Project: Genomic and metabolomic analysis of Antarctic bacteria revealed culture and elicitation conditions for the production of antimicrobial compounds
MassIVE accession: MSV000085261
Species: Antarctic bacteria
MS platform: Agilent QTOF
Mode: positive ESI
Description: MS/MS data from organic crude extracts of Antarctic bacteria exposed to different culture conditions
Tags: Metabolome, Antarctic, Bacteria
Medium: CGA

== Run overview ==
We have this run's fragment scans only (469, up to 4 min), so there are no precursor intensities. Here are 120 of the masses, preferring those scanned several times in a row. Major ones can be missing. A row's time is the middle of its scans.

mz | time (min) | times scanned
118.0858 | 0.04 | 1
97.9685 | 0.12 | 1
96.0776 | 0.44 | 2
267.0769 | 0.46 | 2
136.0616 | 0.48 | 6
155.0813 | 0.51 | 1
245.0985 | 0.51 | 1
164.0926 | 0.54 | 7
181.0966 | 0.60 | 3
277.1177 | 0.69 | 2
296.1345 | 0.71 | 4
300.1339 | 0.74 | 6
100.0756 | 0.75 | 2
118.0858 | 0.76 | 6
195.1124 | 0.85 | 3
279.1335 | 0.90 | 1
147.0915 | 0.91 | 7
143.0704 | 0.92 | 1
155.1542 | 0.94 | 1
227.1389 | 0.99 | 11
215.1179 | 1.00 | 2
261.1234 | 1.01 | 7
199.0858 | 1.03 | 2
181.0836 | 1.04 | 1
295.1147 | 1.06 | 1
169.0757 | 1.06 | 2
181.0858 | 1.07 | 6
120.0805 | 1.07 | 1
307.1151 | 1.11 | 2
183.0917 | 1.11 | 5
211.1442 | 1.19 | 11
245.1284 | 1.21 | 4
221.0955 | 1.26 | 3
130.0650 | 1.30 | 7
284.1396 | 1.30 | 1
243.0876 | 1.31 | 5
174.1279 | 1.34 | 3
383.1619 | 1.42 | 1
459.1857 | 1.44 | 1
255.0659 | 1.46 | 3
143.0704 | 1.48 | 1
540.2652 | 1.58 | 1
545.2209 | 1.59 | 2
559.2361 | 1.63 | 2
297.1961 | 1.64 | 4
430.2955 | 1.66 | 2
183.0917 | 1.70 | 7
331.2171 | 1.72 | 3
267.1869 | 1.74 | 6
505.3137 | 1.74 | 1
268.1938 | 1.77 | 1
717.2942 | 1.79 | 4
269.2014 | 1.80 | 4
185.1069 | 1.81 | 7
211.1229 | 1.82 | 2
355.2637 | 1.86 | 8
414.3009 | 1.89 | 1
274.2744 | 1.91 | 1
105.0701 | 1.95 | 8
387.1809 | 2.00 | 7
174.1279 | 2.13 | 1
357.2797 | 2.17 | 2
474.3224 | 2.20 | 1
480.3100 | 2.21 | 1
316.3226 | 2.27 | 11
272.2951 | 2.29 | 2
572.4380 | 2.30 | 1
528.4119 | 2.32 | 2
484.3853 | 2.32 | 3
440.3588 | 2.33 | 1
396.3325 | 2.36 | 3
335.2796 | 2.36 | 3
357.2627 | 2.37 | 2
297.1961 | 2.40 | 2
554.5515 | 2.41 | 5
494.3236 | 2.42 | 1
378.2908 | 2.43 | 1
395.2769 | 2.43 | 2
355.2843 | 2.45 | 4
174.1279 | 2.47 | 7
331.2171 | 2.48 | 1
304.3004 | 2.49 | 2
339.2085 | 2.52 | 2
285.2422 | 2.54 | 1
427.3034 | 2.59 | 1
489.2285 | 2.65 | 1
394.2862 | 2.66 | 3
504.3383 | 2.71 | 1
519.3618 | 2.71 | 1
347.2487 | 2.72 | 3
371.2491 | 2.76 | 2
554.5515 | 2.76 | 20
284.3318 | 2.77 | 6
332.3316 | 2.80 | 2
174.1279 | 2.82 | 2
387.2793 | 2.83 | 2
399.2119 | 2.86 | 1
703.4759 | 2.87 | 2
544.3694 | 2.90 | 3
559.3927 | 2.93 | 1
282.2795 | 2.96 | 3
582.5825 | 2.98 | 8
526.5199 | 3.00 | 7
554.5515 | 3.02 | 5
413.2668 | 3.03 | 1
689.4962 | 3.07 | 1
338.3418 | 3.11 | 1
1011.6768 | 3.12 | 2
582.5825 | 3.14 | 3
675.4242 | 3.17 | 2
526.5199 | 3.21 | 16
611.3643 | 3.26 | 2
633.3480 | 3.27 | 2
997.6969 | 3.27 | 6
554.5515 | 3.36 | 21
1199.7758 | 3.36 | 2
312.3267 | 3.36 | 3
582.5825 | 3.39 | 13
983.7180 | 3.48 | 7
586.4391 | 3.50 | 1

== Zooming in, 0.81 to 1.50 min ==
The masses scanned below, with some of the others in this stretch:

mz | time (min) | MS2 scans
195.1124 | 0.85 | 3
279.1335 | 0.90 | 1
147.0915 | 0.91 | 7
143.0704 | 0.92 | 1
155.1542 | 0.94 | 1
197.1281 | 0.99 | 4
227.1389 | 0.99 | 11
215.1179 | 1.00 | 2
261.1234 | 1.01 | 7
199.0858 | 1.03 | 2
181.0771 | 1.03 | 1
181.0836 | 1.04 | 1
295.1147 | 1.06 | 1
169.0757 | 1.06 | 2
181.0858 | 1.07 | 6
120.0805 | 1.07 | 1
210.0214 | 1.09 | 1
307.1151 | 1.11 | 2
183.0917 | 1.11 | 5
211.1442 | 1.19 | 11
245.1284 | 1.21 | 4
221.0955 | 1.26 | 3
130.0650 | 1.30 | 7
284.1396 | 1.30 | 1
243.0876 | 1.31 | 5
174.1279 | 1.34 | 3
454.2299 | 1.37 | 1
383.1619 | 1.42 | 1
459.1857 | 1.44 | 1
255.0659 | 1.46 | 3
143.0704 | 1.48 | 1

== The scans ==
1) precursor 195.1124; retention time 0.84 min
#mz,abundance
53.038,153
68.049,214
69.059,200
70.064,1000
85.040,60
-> [M+H]+ of C10H14N2O2; probably O=C1C2CCCN2C(=O)C2CCCN12 or a near isomer. (p = 0.73). Likely class: Carboxylic acids and derivatives.
Assigned peaks:
53.038 C4H5+
68.049 C4H6N+
70.064 C4H8N+
85.040 C3H5N2O+

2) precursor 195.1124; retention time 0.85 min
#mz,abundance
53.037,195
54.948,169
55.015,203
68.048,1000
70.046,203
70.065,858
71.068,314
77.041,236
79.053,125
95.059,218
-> [M+H]+ of C10H14N2O2; a weak lead is O=C1C2CCCN2C(=O)C2CCCN12 or something close to it. (p = 0.70).
Assigned peaks:
53.037 C4H5+
68.048 C4H6N+
70.065 C4H8N+
79.053 C6H7+
95.059 C5H7N2+

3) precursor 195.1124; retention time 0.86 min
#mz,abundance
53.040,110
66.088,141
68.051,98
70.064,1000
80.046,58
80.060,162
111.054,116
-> [M+H]+ of C10H14N2O2; probably O=C1C2CCCN2C(=O)C2CCCN12 or a near isomer. (p = 0.71).
Assigned peaks:
53.040 C4H5+
68.051 C4H6N+
70.064 C4H8N+
111.054 C5H7N2O+

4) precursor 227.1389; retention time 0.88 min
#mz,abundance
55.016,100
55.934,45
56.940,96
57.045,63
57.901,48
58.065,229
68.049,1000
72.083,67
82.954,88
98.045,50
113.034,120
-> C11H19N2O3+; most likely C11H18N2O3 as [M+H]+. No structure assigned. (p = 0.92).
Possible structures for C11H18N2O3 [M+H]+ (probability):
CC(C)CC1NC(=O)C2C(O)CCN2C1=O, p=10%
cyclo(L-Leu-L-4-Hyp), CC(C)CC1NC(=O)C2CC(O)CN2C1=O, p=9%
CCC(C)C1NC(=O)C2C(O)CCN2C1=O, p=6%
CCC(C)C1NC(=O)C2CC(O)CN2C1=O, p=4%
other, p=71%
Assigned peaks:
57.045 C2H5N2+
58.065 C3H8N+
68.049 C4H6N+
113.034 C4H5N2O2+

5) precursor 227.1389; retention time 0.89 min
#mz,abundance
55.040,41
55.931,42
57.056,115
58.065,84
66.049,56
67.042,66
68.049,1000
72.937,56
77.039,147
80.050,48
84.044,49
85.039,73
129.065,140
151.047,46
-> C11H19N2O3+; most likely C11H18N2O3 as [M+H]+. No structure assigned. (p = 0.85).
Assigned peaks:
58.065 C3H8N+
68.049 C4H6N+
77.039 C6H5+
80.050 C5H6N+
84.044 C4H6NO+
85.039 C3H5N2O+
129.065 C5H9N2O2+

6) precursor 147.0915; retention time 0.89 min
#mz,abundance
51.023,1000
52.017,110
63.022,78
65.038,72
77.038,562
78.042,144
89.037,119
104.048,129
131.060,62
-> Ion formula C9H11N2+; adduct and structure open. (p = 1.00).
Assigned peaks:
51.023 C4H3+
52.017 C3H2N+
63.022 C5H3+
65.038 C5H5+
77.038 C6H5+
104.048 C7H6N+
131.060 C8H7N2+

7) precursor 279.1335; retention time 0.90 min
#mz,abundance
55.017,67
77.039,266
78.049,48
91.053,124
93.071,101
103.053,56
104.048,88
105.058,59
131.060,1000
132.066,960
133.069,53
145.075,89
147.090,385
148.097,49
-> [M+H]+ of C14H18N2O4, probably alpha-ribazole, Cc1cc2ncn(C3OC(CO)C(O)C3O)c2cc1C. (p = 0.76).
Possible structures for C14H18N2O4 [M+H]+ (probability):
alpha-ribazole, Cc1cc2ncn(C3OC(CO)C(O)C3O)c2cc1C, p=76%
2-(5,6-dimethylbenzimidazol-1-yl)oxane-3,4,5-triol, Cc1cc2ncn(C3OCC(O)C(O)C3O)c2cc1C, p=4%
other, p=20%
Assigned peaks:
55.017 C3H3O+
77.039 C6H5+ phenyl
91.053 C7H7+
93.071 C7H9+
103.053 C8H7+
104.048 C7H6N+
131.060 C8H7N2+
132.066 C5H10NO3+
145.075 C9H9N2+
147.090 C9H11N2+
148.097 C6H14NO3+

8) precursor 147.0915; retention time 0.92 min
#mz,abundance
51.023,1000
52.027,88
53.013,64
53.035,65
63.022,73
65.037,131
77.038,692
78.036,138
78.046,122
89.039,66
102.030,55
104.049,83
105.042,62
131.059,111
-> Ion formula C9H11N2+; adduct and structure open. (p = 1.00).
Assigned peaks:
51.023 C4H3+
53.013 C2HN2+
63.022 C5H3+
65.037 C5H5+
77.038 C6H5+
89.039 C7H5+
104.049 C7H6N+
131.059 C8H7N2+

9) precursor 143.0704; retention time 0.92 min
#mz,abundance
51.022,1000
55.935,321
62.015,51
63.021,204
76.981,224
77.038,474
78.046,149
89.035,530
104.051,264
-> Tentative composition C7H11O3+. (p = 0.74).
Possible structures for C7H10O3 [M+H]+ (probability):
2-methoxy-3,4-dihydro-2H-pyran-6-carbaldehyde, COC1CCC=C(C=O)O1, p=12%
other, p=88%
Assigned peaks:
51.022 C4H3+
63.021 C5H3+
77.038 C6H5+

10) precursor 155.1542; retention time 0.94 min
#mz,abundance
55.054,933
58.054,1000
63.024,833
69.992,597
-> C9H19N2+; most likely C9H18N2 as [M+H]+. No structure assigned. A better scan would help confirm this. (p = 0.84).
Assigned peaks:
55.054 C4H7+
63.024 C5H3+

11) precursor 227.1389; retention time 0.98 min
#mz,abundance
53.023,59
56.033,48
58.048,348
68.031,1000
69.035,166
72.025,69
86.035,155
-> Tentative composition C11H19N2O3+. A better scan would help confirm this. Much of the strong signal is not assigned to this ion.

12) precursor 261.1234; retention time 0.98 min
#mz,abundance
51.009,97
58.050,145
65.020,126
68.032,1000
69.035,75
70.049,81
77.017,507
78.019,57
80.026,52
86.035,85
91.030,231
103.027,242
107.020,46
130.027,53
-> Ion formula C14H17N2O3+; adduct and structure open. A better scan would help confirm this. Much of the strong signal is not assigned to this ion.

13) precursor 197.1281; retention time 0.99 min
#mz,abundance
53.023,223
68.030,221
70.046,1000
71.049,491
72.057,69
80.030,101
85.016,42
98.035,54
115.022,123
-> Tentative composition C10H17N2O2+. A better scan would help confirm this. Much of the strong signal is not assigned to this ion.

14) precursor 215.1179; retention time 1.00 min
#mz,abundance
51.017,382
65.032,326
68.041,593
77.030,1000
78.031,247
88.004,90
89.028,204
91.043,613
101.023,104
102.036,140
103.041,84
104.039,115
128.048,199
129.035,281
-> Tentative composition C13H15N2O+. A better scan would help confirm this. Much of the strong signal is not assigned to this ion.

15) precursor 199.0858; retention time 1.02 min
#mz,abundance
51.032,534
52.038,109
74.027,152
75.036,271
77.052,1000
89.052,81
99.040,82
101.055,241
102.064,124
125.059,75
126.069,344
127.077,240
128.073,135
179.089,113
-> Ion formula C12H11N2O+; adduct and structure open. A better scan would help confirm this. Much of the strong signal is not assigned to this ion.

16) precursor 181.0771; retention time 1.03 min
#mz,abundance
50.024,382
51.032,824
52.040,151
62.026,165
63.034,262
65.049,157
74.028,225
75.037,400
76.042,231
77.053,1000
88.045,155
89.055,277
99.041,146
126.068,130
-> Tentative composition C12H9N2+. A better scan would help confirm this. Much of the strong signal is not assigned to this ion.

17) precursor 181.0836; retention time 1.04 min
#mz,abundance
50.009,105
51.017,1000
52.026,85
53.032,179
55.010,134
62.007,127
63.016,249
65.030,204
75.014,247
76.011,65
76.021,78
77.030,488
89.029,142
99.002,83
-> Tentative composition C10H13O3+. Much of the strong signal is not assigned to this ion.

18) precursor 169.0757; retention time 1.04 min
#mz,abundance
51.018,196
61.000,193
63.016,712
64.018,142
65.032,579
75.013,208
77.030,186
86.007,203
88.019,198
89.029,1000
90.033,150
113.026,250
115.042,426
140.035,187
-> Ion formula C11H9N2+; adduct and structure open. A better scan would help confirm this. Much of the strong signal is not assigned to this ion.

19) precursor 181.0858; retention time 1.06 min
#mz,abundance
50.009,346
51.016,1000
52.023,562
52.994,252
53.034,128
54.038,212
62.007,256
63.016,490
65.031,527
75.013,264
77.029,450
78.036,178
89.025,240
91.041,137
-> Tentative composition C10H13O3+. Much of the strong signal is not assigned to this ion.

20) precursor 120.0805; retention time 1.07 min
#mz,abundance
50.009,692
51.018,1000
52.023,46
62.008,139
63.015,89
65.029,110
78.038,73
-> Tentative composition C8H10N+. Much of the strong signal is not assigned to this ion.

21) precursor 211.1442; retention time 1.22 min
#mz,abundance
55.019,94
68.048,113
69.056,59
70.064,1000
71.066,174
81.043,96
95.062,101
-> C11H19N2O2+; most likely C11H18N2O2 as [M+H]+. No structure assigned. (p = 0.94).
Possible structures for C11H18N2O2 [M+H]+ (probability):
Cyclo(proline-leucine), CC(C)CC1NC(=O)C2CCCN2C1=O, p=49%
other, p=51%
Assigned peaks:
68.048 C4H6N+
70.064 C4H8N+
81.043 C4H5N2+

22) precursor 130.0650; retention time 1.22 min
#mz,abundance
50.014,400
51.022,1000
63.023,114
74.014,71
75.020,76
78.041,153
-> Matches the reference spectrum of Quinoline. Formula C9H7N, ion [M+H]+, structure c1ccc2ncccc2c1. No standard was run, so an isomer is possible.
Assigned peaks:
51.022 C4H3+
63.023 C5H3+

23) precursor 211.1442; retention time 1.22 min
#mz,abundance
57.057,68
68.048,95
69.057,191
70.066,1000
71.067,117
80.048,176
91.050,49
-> C11H19N2O2+; most likely C11H18N2O2 as [M+H]+. No structure assigned. (p = 0.95). Likely class: Carboxylic acids and derivatives.
Possible structures for C11H18N2O2 [M+H]+ (probability):
Cyclo(proline-leucine), CC(C)CC1NC(=O)C2CCCN2C1=O, p=50%
other, p=50%
Assigned peaks:
68.048 C4H6N+
70.066 C4H8N+
80.048 C5H6N+
91.050 C2H7N2O2+

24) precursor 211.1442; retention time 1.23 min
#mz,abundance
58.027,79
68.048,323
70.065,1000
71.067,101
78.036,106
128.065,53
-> C11H19N2O2+; most likely C11H18N2O2 as [M+H]+. No structure assigned. (p = 0.95).
Possible structures for C11H18N2O2 [M+H]+ (probability):
Cyclo(proline-leucine), CC(C)CC1NC(=O)C2CCCN2C1=O, p=49%
other, p=51%
Assigned peaks:
58.027 C2H4NO+
68.048 C4H6N+
70.065 C4H8N+

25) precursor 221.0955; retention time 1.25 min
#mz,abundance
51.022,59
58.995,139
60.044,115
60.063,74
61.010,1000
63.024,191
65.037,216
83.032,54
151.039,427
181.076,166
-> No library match. Formula: undetermined. Small ions: 63.024 C5H3+, 60.044 C2H6NO+.

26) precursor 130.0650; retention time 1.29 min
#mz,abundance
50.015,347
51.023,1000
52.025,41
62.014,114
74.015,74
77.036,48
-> C9H7N, seen as [M+H]+. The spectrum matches Quinoline, n1cccc2ccccc12 (MSI level 2).
Assigned peaks:
51.023 C4H3+

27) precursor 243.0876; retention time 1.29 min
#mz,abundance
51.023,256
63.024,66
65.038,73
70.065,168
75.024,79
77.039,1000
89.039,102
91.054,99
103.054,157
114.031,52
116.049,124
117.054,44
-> Formula C12H10N4O2, ion [M+H]+. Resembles lumichrome (c12cc(C)c(C)cc1nc1[nH]c(=O)[nH]c(=O)c1n2) but not peak for peak; possibly an isomer.
Assigned peaks:
51.023 C4H3+
63.024 C5H3+
65.038 C5H5+
77.039 C6H5+
89.039 C7H5+
91.054 C7H7+
103.054 C8H7+
116.049 C8H6N+

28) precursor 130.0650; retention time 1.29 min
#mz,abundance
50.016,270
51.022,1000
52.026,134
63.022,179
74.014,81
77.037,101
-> [M+H]+, C9H7N, c1ccc2ncccc2c1, Quinoline [level 2].
Assigned peaks:
51.022 C4H3+
63.022 C5H3+
77.037 C6H5+ phenyl

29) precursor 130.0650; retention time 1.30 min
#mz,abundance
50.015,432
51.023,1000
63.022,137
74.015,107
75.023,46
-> Level 2: Quinoline | C9H7N | [M+H]+ | c1ccc2ncccc2c1.
Assigned peaks:
51.023 C4H3+
63.022 C5H3+

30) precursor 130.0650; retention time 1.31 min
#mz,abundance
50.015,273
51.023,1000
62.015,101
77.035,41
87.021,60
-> Level 3: C9H7N | [M+H]+ | Quinoline or isomer | c1ccc2ncccc2c1.
Assigned peaks:
51.023 C4H3+

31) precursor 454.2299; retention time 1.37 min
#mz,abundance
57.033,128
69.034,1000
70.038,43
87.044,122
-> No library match. Formula candidates: C25H32N3O5+ 0.10. Small ions: 87.044 C4H7O2+, 57.033 C3H5O+.

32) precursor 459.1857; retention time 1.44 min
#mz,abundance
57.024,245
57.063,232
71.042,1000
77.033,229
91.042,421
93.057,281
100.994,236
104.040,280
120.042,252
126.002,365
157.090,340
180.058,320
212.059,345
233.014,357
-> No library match. Formula: undetermined.

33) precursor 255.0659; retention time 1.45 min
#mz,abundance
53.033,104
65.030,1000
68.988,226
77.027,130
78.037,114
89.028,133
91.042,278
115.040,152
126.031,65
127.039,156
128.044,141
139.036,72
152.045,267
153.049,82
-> Tentative composition C15H11O4+. A better scan would help confirm this. Much of the strong signal is not assigned to this ion.

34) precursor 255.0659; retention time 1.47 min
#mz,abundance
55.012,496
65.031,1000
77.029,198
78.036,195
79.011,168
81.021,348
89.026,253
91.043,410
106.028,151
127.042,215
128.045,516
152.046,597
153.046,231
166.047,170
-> Tentative composition C15H11O4+. A better scan would help confirm this. Much of the strong signal is not assigned to this ion.

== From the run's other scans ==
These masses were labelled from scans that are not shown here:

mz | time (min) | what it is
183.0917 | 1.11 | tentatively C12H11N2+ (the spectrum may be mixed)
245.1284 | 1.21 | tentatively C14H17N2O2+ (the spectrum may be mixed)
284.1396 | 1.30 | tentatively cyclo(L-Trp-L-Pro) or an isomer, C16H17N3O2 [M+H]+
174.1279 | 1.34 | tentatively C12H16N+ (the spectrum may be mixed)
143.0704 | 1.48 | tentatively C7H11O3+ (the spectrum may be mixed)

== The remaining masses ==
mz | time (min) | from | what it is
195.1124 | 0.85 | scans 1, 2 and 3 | likely O=C1C2CCCN2C(=O)C2CCCN12 or an isomer, C10H14N2O2 [M+H]+
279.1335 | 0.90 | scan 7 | likely alpha-ribazole, C14H18N2O4 [M+H]+
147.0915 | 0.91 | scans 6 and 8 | C9H11N2+
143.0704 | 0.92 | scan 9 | tentatively C7H11O3+
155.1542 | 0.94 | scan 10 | probably C9H18N2 [M+H]+
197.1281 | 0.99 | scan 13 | tentatively C10H17N2O2+ (the spectrum may be mixed)
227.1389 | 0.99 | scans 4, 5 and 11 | probably C11H18N2O3 [M+H]+
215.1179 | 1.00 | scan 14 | tentatively C13H15N2O+ (the spectrum may be mixed)
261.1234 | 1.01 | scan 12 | probably C14H17N2O3+ (the spectrum may be mixed)
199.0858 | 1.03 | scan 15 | probably C12H11N2O+ (the spectrum may be mixed)
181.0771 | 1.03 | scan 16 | tentatively C12H9N2+ (the spectrum may be mixed)
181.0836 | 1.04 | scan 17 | tentatively C10H13O3+ (the spectrum may be mixed)
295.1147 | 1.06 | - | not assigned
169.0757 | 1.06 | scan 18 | probably C11H9N2+ (the spectrum may be mixed)
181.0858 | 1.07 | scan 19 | tentatively C10H13O3+ (the spectrum may be mixed)
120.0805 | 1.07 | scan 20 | tentatively C8H10N+ (the spectrum may be mixed)
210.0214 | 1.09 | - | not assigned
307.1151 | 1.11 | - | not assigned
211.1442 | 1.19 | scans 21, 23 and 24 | probably C11H18N2O2 [M+H]+
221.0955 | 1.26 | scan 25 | not assigned
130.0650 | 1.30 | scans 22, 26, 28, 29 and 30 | putatively Quinoline, C9H7N [M+H]+
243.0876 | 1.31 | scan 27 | tentatively lumichrome or an isomer, C12H10N4O2 [M+H]+
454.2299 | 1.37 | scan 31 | not assigned
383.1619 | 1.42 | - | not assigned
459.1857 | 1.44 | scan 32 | not assigned
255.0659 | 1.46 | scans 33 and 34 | tentatively C15H11O4+ (the spectrum may be mixed)